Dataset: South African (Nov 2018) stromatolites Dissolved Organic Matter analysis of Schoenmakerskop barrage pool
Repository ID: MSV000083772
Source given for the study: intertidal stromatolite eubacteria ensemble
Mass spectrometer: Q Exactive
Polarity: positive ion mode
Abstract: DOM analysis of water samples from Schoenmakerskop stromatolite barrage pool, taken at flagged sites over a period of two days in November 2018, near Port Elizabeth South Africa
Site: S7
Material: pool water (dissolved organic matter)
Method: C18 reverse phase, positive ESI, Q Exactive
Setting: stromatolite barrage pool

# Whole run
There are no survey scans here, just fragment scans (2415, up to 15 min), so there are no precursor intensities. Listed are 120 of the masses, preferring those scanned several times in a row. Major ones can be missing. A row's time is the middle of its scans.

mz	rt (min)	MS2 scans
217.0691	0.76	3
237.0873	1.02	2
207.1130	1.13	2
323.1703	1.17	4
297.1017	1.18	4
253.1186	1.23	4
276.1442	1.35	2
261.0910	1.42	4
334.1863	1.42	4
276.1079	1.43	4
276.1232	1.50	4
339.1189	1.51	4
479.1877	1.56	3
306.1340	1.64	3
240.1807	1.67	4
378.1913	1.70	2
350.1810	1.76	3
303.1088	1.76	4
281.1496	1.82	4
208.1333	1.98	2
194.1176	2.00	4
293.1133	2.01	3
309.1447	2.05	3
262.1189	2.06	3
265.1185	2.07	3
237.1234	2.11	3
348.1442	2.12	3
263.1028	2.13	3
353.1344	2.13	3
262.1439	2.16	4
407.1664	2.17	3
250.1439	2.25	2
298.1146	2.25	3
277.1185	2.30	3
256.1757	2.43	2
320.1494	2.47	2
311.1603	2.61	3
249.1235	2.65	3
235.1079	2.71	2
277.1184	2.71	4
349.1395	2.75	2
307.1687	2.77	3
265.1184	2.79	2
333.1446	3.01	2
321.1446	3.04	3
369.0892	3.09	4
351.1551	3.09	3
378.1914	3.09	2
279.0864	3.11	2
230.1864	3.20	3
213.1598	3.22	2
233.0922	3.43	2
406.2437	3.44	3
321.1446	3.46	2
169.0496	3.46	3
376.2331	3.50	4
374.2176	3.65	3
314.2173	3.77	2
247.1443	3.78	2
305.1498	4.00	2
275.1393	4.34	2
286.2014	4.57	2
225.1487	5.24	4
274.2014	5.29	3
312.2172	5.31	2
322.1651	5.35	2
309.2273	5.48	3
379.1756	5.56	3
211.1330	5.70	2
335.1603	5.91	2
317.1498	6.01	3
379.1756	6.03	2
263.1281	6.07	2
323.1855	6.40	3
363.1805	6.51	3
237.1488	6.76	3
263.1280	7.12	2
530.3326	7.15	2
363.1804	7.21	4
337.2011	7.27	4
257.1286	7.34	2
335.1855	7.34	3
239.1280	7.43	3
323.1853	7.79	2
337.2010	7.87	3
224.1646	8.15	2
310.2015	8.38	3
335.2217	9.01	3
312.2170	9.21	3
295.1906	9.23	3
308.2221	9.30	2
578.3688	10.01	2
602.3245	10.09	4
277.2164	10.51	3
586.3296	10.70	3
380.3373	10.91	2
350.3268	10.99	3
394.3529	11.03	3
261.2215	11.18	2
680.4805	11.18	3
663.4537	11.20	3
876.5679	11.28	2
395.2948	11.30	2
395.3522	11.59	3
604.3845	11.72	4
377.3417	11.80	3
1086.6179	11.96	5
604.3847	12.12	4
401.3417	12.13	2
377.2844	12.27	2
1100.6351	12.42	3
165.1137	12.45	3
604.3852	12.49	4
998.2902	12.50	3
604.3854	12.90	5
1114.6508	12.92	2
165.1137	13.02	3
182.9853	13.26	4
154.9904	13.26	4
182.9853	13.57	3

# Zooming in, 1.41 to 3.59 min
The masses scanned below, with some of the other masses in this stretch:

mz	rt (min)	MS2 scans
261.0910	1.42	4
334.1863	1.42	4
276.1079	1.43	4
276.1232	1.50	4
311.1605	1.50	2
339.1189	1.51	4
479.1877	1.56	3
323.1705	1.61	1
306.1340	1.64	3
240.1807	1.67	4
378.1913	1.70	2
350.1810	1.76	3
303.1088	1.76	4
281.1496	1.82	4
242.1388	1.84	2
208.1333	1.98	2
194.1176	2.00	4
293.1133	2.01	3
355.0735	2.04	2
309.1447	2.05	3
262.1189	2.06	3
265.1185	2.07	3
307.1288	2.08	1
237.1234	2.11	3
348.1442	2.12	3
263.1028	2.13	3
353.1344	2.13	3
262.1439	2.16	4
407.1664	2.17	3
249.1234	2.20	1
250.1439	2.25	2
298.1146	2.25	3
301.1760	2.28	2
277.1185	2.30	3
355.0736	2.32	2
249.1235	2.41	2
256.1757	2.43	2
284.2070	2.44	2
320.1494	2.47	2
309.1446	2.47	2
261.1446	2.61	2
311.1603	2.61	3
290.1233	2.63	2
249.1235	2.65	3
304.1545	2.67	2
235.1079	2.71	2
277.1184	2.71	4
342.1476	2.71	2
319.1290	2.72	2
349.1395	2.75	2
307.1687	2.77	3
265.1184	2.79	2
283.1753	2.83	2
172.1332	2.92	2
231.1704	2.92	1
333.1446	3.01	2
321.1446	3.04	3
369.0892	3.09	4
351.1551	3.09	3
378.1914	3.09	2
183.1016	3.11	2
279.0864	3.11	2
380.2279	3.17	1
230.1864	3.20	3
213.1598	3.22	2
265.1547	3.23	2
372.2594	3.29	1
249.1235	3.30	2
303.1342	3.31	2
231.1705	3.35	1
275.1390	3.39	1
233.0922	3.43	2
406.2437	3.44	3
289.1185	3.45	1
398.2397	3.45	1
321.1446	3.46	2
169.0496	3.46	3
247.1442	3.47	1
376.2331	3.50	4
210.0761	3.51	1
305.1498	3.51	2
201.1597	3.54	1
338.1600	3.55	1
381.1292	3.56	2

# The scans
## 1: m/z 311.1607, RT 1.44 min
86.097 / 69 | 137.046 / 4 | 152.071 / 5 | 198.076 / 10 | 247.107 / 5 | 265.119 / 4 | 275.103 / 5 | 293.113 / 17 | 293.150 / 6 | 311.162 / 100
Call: Likely formula C15H22N2O5 ([M+H]+, ion C15H23N2O5+). Class: Carboxylic acids and derivatives.
Possible structures for C15H22N2O5 [M+H]+ (probability):
CC(C)CC(N)C(=O)NC(Cc1ccc(O)c(O)c1)C(=O)O: 0.12
CCC(C)C(N)C(=O)NC(Cc1ccc(O)c(O)c1)C(=O)O (in silico): 0.05
not listed: 0.83
Peak assignments:
311.162: C15H23N2O5+ precursor
293.150: C15H21N2O4+ (H2O lost)
265.119: C13H17N2O4+ (C2H6O lost)
198.076: C9H12NO4+
152.071: C8H10NO2+
86.097: C5H12N+

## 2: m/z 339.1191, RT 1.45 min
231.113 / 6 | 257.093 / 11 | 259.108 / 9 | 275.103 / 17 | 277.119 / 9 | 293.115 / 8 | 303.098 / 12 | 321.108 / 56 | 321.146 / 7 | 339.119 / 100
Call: Likely formula C15H18N2O7 ([M+H]+, ion C15H19N2O7+).
Peak assignments:
339.119: C15H19N2O7+ precursor
321.108: C15H17N2O6+ (H2O lost)
303.098: C15H15N2O5+ (2 H2O lost)
277.119: C14H17N2O4+ (CH2O3 lost)
275.103: C14H15N2O4+ (CH2O2 + H2O lost)
259.108: C14H15N2O3+ (CH4O4 lost)
231.113: C13H15N2O2+

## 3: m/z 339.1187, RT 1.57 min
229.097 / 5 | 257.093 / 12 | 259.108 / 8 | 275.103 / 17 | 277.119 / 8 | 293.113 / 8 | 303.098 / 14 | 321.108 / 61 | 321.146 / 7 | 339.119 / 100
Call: Likely formula C15H18N2O7 ([M+H]+, ion C15H19N2O7+).
Peak assignments:
339.119: C15H19N2O7+ precursor
321.108: C15H17N2O6+ (H2O lost)
303.098: C15H15N2O5+ (2 H2O lost)
293.113: C14H17N2O5+ (CH2O2 lost)
277.119: C14H17N2O4+ (CH2O3 lost)
275.103: C14H15N2O4+ (CH2O2 + H2O lost)
259.108: C14H15N2O3+ (CH4O4 lost)
257.093: C14H13N2O3+
229.097: C13H13N2O2+

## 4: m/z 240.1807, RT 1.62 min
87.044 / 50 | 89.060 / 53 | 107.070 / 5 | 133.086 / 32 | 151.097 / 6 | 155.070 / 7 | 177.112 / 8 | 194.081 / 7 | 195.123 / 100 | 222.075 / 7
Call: Likely formula C10H22O5 ([M+NH4]+, ion C10H26NO5+). Class: Organooxygen compounds.
Possible structures for C10H22O5 [M+NH4]+ (probability):
3,6,9,12-Tetraoxatetradecan-1-ol, CCOCCOCCOCCOCCO: 0.43
not listed: 0.57
Peak assignments:
195.123: C8H19O5+ (C2H7N lost)
177.112: C8H17O4+
151.097: C6H15O4+ (C4H11NO lost)
107.070: C4H11O3+
89.060: C4H9O2+
87.044: C4H7O2+

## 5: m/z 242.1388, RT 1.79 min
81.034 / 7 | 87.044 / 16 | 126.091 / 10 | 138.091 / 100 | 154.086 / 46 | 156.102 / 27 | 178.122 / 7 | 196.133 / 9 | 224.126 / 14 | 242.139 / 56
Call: Likely formula C12H19NO4 ([M+H]+, ion C12H20NO4+).
Peak assignments:
242.139: C12H20NO4+ precursor
196.133: C11H18NO2+ (CH2O2 lost)
178.122: C11H16NO+ (CH2O2 + H2O lost)
156.102: C8H14NO2+ (C4H6O2 lost)
154.086: C8H12NO2+ (C4H8O2 lost)
138.091: C8H12NO+
126.091: C7H12NO+
87.044: C4H7O2+
81.034: C5H5O+

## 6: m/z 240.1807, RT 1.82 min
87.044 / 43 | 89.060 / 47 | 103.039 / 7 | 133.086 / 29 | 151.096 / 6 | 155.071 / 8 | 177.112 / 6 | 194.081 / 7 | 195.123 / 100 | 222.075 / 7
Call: Likely formula C10H22O5 ([M+NH4]+, ion C10H26NO5+). Class: Organooxygen compounds.
Possible structures for C10H22O5 [M+NH4]+ (probability):
3,6,9,12-Tetraoxatetradecan-1-ol, CCOCCOCCOCCOCCO: 0.43
not listed: 0.57
Peak assignments:
195.123: C8H19O5+ (C2H7N lost)
177.112: C8H17O4+
151.096: C6H15O4+ (C4H11NO lost)
103.039: C4H7O3+
89.060: C4H9O2+
87.044: C4H7O2+

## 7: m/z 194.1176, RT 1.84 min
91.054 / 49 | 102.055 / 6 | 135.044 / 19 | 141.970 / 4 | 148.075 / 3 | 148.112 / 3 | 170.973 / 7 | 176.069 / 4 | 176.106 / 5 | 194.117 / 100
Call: The ion is C11H16NO2+.
Peak assignments:
194.117: C11H16NO2+ precursor
176.106: C11H14NO+ (H2O lost)
148.112: C10H14N+ (CH2O2 lost)
148.075: C9H10NO+ (C2H6O lost)
135.044: C8H7O2+ (C3H9N lost)
102.055: C4H8NO2+ (C7H8 lost)
91.054: C7H7+

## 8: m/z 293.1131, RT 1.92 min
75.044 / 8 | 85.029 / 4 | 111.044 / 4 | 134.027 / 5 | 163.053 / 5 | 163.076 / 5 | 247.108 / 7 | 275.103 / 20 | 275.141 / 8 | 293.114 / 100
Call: The ion is C14H17N2O5+.
Peak assignments:
293.114: C14H17N2O5+ precursor
275.103: C14H15N2O4+ (H2O lost)
247.108: C13H15N2O3+ (CH2O2 lost)
163.076: C10H11O2+
163.053: C13H7+
111.044: C6H7O2+
85.029: C4H5O2+
75.044: C3H7O2+

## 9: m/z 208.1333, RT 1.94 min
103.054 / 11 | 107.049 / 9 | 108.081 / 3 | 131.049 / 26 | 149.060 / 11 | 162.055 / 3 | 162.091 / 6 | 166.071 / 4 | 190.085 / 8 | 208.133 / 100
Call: The ion is C12H18NO2+.
Peak assignments:
208.133: C12H18NO2+ precursor
162.091: C10H12NO+ (C2H6O lost)
149.060: C9H9O2+ (C3H9N lost)
131.049: C9H7O+
108.081: C7H10N+
107.049: C7H7O+
103.054: C8H7+

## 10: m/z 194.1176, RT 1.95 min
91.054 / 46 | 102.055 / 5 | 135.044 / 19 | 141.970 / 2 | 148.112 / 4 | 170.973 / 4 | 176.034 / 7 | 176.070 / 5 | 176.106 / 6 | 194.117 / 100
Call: The ion is C11H16NO2+.
Peak assignments:
194.117: C11H16NO2+ precursor
176.106: C11H14NO+ (H2O lost)
148.112: C10H14N+ (CH2O2 lost)
135.044: C8H7O2+ (C3H9N lost)
102.055: C4H8NO2+ (C7H8 lost)
91.054: C7H7+

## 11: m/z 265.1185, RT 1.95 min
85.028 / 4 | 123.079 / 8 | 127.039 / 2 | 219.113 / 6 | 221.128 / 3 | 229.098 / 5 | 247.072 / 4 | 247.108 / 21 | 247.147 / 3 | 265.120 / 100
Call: The ion is C13H17N2O4+.
Peak assignments:
265.120: C13H17N2O4+ precursor
247.108: C13H15N2O3+ (H2O lost)
229.098: C13H13N2O2+ (2 H2O lost)
221.128: C12H17N2O2+ (CO2 lost)
219.113: C12H15N2O2+ (CH2O2 lost)
127.039: C6H7O3+
85.028: C4H5O2+

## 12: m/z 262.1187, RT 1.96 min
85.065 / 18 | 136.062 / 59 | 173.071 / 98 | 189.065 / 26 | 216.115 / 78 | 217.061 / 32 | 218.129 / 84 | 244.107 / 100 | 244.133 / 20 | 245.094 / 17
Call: Likely formula C13H15N3O3 ([M+H]+, ion C13H16N3O3+).
Peak assignments:
244.107: C13H14N3O2+ (H2O lost)
218.129: C12H16N3O+ (CO2 lost)
217.061: C11H9N2O3+ (C2H7N lost)
189.065: C10H9N2O2+ (C3H7NO lost)
173.071: C10H9N2O+ (C3H7NO2 lost)
85.065: C5H9O+

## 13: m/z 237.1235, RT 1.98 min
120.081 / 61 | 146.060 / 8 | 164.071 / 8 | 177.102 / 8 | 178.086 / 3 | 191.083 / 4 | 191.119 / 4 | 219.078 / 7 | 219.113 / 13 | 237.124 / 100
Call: The ion is C12H17N2O3+.
Peak assignments:
237.124: C12H17N2O3+ precursor
219.113: C12H15N2O2+ (H2O lost)
191.119: C11H15N2O+ (CH2O2 lost)
178.086: C10H12NO2+ (C2H5NO lost)
177.102: C10H13N2O+ (C2H4O2 lost)
164.071: C9H10NO2+ (C3H7NO lost)
146.060: C9H8NO+ (C3H9NO2 lost)
120.081: C8H10N+

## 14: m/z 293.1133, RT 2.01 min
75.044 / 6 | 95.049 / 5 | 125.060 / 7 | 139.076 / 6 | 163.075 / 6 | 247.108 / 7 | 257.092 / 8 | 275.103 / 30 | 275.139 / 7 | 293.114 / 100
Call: The ion is C14H17N2O5+.
Peak assignments:
293.114: C14H17N2O5+ precursor
275.103: C14H15N2O4+ (H2O lost)
257.092: C14H13N2O3+ (2 H2O lost)
247.108: C13H15N2O3+ (CH2O2 lost)
163.075: C10H11O2+
139.076: C8H11O2+
125.060: C7H9O2+
95.049: C6H7O+
75.044: C3H7O2+

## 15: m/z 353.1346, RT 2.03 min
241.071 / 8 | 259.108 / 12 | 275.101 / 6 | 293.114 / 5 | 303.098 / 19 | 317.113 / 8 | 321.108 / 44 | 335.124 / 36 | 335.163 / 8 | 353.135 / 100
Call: The ion is C16H21N2O7+.
Peak assignments:
353.135: C16H21N2O7+ precursor
335.124: C16H19N2O6+ (H2O lost)
321.108: C15H17N2O6+ (CH4O lost)
317.113: C16H17N2O5+ (2 H2O lost)
303.098: C15H15N2O5+
259.108: C14H15N2O3+ (C2H6O4 lost)
241.071: C11H13O6+

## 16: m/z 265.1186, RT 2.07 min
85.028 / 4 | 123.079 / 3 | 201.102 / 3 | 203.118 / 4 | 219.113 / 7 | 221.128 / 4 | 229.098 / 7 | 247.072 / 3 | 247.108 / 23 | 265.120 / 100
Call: The ion is C13H17N2O4+.
Peak assignments:
265.120: C13H17N2O4+ precursor
247.108: C13H15N2O3+ (H2O lost)
229.098: C13H13N2O2+ (2 H2O lost)
221.128: C12H17N2O2+ (CO2 lost)
219.113: C12H15N2O2+ (CH2O2 lost)
203.118: C12H15N2O+ (CH2O3 lost)
201.102: C12H13N2O+ (CH2O2 + H2O lost)
85.028: C4H5O2+

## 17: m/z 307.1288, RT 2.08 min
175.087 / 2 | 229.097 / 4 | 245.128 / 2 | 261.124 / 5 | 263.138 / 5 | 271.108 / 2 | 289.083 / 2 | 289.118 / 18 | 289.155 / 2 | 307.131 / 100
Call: The ion is C15H19N2O5+.
Peak assignments:
307.131: C15H19N2O5+ precursor
289.118: C15H17N2O4+ (H2O lost)
271.108: C15H15N2O3+ (2 H2O lost)
263.138: C14H19N2O3+ (CO2 lost)
261.124: C14H17N2O3+ (CH2O2 lost)
245.128: C14H17N2O2+ (CH2O3 lost)
229.097: C13H13N2O2+ (C2H6O3 lost)
175.087: C10H11N2O+

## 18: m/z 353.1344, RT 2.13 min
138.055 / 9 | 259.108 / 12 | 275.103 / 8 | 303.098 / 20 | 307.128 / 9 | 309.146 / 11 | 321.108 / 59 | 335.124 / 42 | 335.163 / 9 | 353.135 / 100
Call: The ion is C16H21N2O7+.
Peak assignments:
353.135: C16H21N2O7+ precursor
335.124: C16H19N2O6+ (H2O lost)
321.108: C15H17N2O6+ (CH4O lost)
307.128: C15H19N2O5+ (CH2O2 lost)
303.098: C15H15N2O5+
275.103: C14H15N2O4+ (C2H6O3 lost)
259.108: C14H15N2O3+ (C2H6O4 lost)
138.055: C7H8NO2+

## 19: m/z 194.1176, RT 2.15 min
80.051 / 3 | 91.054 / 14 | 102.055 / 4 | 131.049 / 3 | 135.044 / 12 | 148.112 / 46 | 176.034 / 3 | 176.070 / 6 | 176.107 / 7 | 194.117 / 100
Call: Likely formula C11H15NO2 ([M+H]+, ion C11H16NO2+).
Peak assignments:
194.117: C11H16NO2+ precursor
176.107: C11H14NO+ (H2O lost)
148.112: C10H14N+ (CH2O2 lost)
135.044: C8H7O2+ (C3H9N lost)
131.049: C9H7O+
102.055: C4H8NO2+ (C7H8 lost)
91.054: C7H7+

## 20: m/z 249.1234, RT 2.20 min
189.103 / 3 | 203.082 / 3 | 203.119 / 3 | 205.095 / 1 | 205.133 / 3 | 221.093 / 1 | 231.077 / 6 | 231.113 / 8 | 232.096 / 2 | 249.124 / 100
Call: The ion is C13H17N2O3+.
Peak assignments:
249.124: C13H17N2O3+ precursor
231.113: C13H15N2O2+ (H2O lost)
221.093: C11H13N2O3+ (C2H4 lost)
205.133: C12H17N2O+ (CO2 lost)
203.119: C12H15N2O+ (CH2O2 lost)
203.082: C11H11N2O2+ (C2H6O lost)
189.103: C11H13N2O+ (C2H4O2 lost)

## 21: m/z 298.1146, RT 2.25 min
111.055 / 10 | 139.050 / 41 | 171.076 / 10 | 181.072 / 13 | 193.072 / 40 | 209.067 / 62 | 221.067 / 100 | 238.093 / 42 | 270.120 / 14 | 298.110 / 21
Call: The ion is C11H16N5O5+.
Peak assignments:
270.120: C10H16N5O4+ (CO lost)
238.093: C9H12N5O3+ (C2H4O2 lost)
221.067: C9H9N4O3+ (C2H7NO2 lost)
209.067: C8H9N4O3+ (C3H7NO2 lost)
193.072: C8H9N4O2+
181.072: C7H9N4O2+
171.076: C7H11N2O3+
139.050: C6H7N2O2+
111.055: C5H7N2O+

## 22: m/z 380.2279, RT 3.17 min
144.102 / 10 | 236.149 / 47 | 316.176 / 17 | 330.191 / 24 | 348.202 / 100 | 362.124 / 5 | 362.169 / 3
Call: Losses from the precursor: CH4O to 348.202. Tentative formulas, best first: C17H34NO8+ 0.80. Under C17H34NO8+: assigned product ions: 348.202 C16H30NO7+, 330.191 C16H28NO6+, 316.176 C15H26NO6+, 236.149 C10H22NO5+.

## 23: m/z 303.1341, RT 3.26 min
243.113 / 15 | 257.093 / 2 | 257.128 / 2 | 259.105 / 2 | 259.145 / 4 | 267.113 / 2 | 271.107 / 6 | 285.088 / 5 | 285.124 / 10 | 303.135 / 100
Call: The ion is C16H19N2O4+.
Peak assignments:
303.135: C16H19N2O4+ precursor
285.124: C16H17N2O3+ (H2O lost)
271.107: C15H15N2O3+ (CH4O lost)
267.113: C16H15N2O2+ (2 H2O lost)
259.145: C15H19N2O2+ (CO2 lost)
257.128: C15H17N2O2+ (CH2O2 lost)
243.113: C14H15N2O2+ (C2H4O2 lost)

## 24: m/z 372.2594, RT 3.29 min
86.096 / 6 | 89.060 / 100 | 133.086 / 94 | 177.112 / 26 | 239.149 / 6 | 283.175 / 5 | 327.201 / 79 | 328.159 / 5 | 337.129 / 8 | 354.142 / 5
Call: Likely formula C16H34O8 ([M+NH4]+, ion C16H38NO8+). Class: Organooxygen compounds.
Possible structures for C16H34O8 [M+NH4]+ (probability):
CCOCCOCCOCCOCCOCCOCCOCCO: 0.20
not listed: 0.80
Peak assignments:
327.201: C14H31O8+ (C2H7N lost)
283.175: C12H27O7+ (C4H11NO lost)
239.149: C10H23O6+
177.112: C8H17O4+
89.060: C4H9O2+

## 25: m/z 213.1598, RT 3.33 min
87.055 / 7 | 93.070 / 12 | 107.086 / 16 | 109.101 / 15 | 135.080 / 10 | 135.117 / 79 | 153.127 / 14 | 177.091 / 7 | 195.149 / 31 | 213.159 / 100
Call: The ion is C11H21N2O2+.
Peak assignments:
213.159: C11H21N2O2+ precursor
195.149: C11H19N2O+ (H2O lost)
153.127: C10H17O+ (CH4N2O lost)
135.117: C10H15+ (CH6N2O2 lost)
109.101: C8H13+
107.086: C8H11+
93.070: C7H9+
87.055: C3H7N2O+

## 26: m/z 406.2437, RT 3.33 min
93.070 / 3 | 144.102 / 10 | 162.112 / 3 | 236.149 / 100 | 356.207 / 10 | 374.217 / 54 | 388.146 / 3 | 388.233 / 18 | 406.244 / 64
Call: Tentative composition C19H36NO8+. Class: Fatty Acyls.
Peak assignments:
406.244: C19H36NO8+ precursor
388.233: C19H34NO7+ (H2O lost)
374.217: C18H32NO7+ (CH4O lost)
356.207: C18H30NO6+
236.149: C10H22NO5+
144.102: C7H14NO2+

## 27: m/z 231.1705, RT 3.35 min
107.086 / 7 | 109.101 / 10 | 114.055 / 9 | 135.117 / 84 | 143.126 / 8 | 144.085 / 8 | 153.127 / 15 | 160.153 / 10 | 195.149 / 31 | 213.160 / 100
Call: Likely formula C11H22N2O3 ([M+H]+, ion C11H23N2O3+).
Peak assignments:
213.160: C11H21N2O2+ (H2O lost)
195.149: C11H19N2O+ (2 H2O lost)
153.127: C10H17O+ (CH6N2O2 lost)
135.117: C10H15+
114.055: C5H8NO2+
109.101: C8H13+
107.086: C8H11+

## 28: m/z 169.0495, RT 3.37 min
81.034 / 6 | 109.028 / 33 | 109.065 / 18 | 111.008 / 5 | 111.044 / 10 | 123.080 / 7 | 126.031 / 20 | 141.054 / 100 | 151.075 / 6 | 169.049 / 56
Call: The ion is C8H9O4+.
Peak assignments:
169.049: C8H9O4+ precursor
141.054: C7H9O3+ (CO lost)
126.031: C6H6O3+•
111.044: C6H7O2+ (C2H2O2 lost)
111.008: C5H3O3+ (C3H6O lost)
109.028: C6H5O2+ (C2H4O2 lost)
81.034: C5H5O+ (C3H4O3 lost)

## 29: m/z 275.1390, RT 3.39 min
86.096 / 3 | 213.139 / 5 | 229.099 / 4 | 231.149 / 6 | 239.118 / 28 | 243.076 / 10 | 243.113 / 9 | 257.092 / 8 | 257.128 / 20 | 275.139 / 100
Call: The ion is C15H19N2O3+.
Peak assignments:
275.139: C15H19N2O3+ precursor
257.128: C15H17N2O2+ (H2O lost)
243.113: C14H15N2O2+ (CH4O lost)
239.118: C15H15N2O+ (2 H2O lost)
231.149: C14H19N2O+ (CO2 lost)
213.139: C14H17N2+ (CH2O3 lost)
86.096: C5H12N+

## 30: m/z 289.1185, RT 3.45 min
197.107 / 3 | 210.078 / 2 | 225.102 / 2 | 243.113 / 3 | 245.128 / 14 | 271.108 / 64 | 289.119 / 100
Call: The ion is C15H17N2O4+.
Peak assignments:
289.119: C15H17N2O4+ precursor
271.108: C15H15N2O3+ (H2O lost)
245.128: C14H17N2O2+ (CO2 lost)
243.113: C14H15N2O2+ (CH2O2 lost)
197.107: C13H13N2+ (C2H4O4 lost)

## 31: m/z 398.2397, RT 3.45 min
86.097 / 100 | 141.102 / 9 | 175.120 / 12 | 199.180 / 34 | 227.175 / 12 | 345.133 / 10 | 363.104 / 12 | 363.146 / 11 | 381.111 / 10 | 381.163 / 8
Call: Low-mass fragments fit 141.102 C7H13N2O+, 86.097 C5H12N+.

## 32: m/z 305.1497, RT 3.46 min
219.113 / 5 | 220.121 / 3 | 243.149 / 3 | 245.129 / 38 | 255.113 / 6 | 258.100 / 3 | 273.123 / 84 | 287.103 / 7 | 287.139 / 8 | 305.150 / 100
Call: The ion is C16H21N2O4+.
Peak assignments:
305.150: C16H21N2O4+ precursor
287.139: C16H19N2O3+ (H2O lost)
273.123: C15H17N2O3+ (CH4O lost)
255.113: C15H15N2O2+
245.129: C14H17N2O2+ (C2H4O2 lost)
219.113: C12H15N2O2+ (C4H6O2 lost)

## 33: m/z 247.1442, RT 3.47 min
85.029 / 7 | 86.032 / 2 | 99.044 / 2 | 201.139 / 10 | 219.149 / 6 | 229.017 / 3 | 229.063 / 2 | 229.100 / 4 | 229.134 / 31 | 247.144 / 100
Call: The ion is C14H19N2O2+.
Peak assignments:
247.144: C14H19N2O2+ precursor
229.134: C14H17N2O+ (H2O lost)
219.149: C13H19N2O+ (CO lost)
201.139: C13H17N2+ (CH2O2 lost)
99.044: C5H7O2+
85.029: C4H5O2+

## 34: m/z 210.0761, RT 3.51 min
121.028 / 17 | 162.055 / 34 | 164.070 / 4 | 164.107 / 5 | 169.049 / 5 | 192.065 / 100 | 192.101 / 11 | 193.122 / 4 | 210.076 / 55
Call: Likely formula C10H11NO4 ([M+H]+, ion C10H12NO4+).
Peak assignments:
210.076: C10H12NO4+ precursor
192.065: C10H10NO3+ (H2O lost)
169.049: C8H9O4+ (C2H3N lost)
162.055: C9H8NO2+ (CH4O2 lost)
121.028: C7H5O2+ (C3H7NO2 lost)

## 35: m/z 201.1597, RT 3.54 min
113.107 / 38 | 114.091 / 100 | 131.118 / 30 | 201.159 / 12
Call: Likely formula C10H20N2O2 ([M+H]+, ion C10H21N2O2+).
Peak assignments:
201.159: C10H21N2O2+ precursor
131.118: C6H15N2O+ (C4H6O lost)
114.091: C6H12NO+ (C4H9NO lost)
113.107: C6H13N2+ (C4H8O2 lost)

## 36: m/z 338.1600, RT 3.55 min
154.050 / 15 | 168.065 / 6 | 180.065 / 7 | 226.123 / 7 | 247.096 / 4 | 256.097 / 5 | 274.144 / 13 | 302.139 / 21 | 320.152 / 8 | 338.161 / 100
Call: Likely formula C17H23NO6 ([M+H]+, ion C17H24NO6+).
Peak assignments:
338.161: C17H24NO6+ precursor
302.139: C17H20NO4+ (2 H2O lost)
274.144: C16H20NO3+ (CH2O2 + H2O lost)
256.097: C15H14NO3+
247.096: C14H15O4+ (C3H9NO2 lost)
226.123: C15H16NO+
180.065: C9H10NO3+
168.065: C8H10NO3+
154.050: C7H8NO3+

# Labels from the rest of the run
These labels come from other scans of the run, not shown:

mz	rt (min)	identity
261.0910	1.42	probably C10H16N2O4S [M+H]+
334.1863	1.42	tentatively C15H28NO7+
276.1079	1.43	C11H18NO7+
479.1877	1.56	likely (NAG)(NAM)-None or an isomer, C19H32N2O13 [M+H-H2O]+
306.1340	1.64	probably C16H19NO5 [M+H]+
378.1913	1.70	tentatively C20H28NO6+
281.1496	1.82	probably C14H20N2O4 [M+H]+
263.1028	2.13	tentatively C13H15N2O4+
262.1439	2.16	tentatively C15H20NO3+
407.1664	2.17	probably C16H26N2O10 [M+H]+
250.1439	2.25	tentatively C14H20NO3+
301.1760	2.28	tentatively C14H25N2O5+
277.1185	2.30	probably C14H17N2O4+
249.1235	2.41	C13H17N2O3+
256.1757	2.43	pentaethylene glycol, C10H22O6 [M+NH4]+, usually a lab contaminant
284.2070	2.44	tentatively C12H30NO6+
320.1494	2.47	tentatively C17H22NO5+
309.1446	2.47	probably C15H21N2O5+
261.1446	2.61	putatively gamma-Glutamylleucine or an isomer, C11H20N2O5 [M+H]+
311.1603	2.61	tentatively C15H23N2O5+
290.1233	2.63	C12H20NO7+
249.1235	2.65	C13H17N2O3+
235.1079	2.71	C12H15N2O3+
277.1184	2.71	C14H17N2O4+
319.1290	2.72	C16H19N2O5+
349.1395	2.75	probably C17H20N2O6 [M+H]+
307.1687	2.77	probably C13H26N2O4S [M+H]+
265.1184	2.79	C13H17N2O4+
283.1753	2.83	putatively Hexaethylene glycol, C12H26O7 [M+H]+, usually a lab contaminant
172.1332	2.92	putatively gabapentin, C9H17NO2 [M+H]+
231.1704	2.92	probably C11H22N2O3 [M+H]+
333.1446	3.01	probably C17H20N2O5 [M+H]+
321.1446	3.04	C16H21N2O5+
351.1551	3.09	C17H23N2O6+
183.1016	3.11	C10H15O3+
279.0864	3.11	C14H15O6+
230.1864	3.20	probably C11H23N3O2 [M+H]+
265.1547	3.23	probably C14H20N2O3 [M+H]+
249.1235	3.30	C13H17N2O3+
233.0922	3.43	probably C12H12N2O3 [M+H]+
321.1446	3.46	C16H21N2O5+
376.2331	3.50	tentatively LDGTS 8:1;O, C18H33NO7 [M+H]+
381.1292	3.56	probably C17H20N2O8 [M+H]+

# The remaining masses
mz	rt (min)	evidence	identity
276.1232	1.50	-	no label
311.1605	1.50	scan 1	probably C15H22N2O5 [M+H]+
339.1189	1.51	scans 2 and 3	probably C15H18N2O7 [M+H]+
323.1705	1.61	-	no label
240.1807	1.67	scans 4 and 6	probably C10H22O5 [M+NH4]+
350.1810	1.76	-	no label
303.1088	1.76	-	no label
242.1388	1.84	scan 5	probably C12H19NO4 [M+H]+
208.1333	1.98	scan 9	C12H18NO2+
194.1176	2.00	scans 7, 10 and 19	probably C11H15NO2 [M+H]+
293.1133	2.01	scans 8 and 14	C14H17N2O5+
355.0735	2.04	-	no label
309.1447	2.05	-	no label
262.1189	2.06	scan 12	probably C13H15N3O3 [M+H]+
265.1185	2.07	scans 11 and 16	C13H17N2O4+
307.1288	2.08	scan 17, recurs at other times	C15H19N2O5+ (perhaps background, or a peak's tail)
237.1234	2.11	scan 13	C12H17N2O3+
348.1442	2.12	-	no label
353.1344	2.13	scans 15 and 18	C16H21N2O7+
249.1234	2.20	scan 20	C13H17N2O3+
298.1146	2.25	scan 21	C11H16N5O5+
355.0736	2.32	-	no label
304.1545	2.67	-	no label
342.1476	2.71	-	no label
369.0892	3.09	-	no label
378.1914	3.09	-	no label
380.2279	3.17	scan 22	no label
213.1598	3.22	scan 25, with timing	probably [M+H-NH3]+ of the molecule that gives 230.1864 (C11H23N3O2)
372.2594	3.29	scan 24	probably C16H34O8 [M+NH4]+
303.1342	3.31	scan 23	C16H19N2O4+
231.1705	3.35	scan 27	probably C11H22N2O3 [M+H]+
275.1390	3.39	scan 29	C15H19N2O3+
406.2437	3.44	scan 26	tentatively C19H36NO8+
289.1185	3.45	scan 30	C15H17N2O4+
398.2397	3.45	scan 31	no label
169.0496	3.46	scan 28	C8H9O4+
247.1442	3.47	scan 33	C14H19N2O2+
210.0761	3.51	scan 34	probably C10H11NO4 [M+H]+
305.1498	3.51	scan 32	C16H21N2O4+
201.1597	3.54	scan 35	probably C10H20N2O2 [M+H]+
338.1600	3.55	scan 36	probably C17H23NO6 [M+H]+

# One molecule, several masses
- At 3.20 min, 2 masses probably come from one molecule, C11H23N3O2: 230.1864 [M+H]+ and 213.1598 [M+H-NH3]+.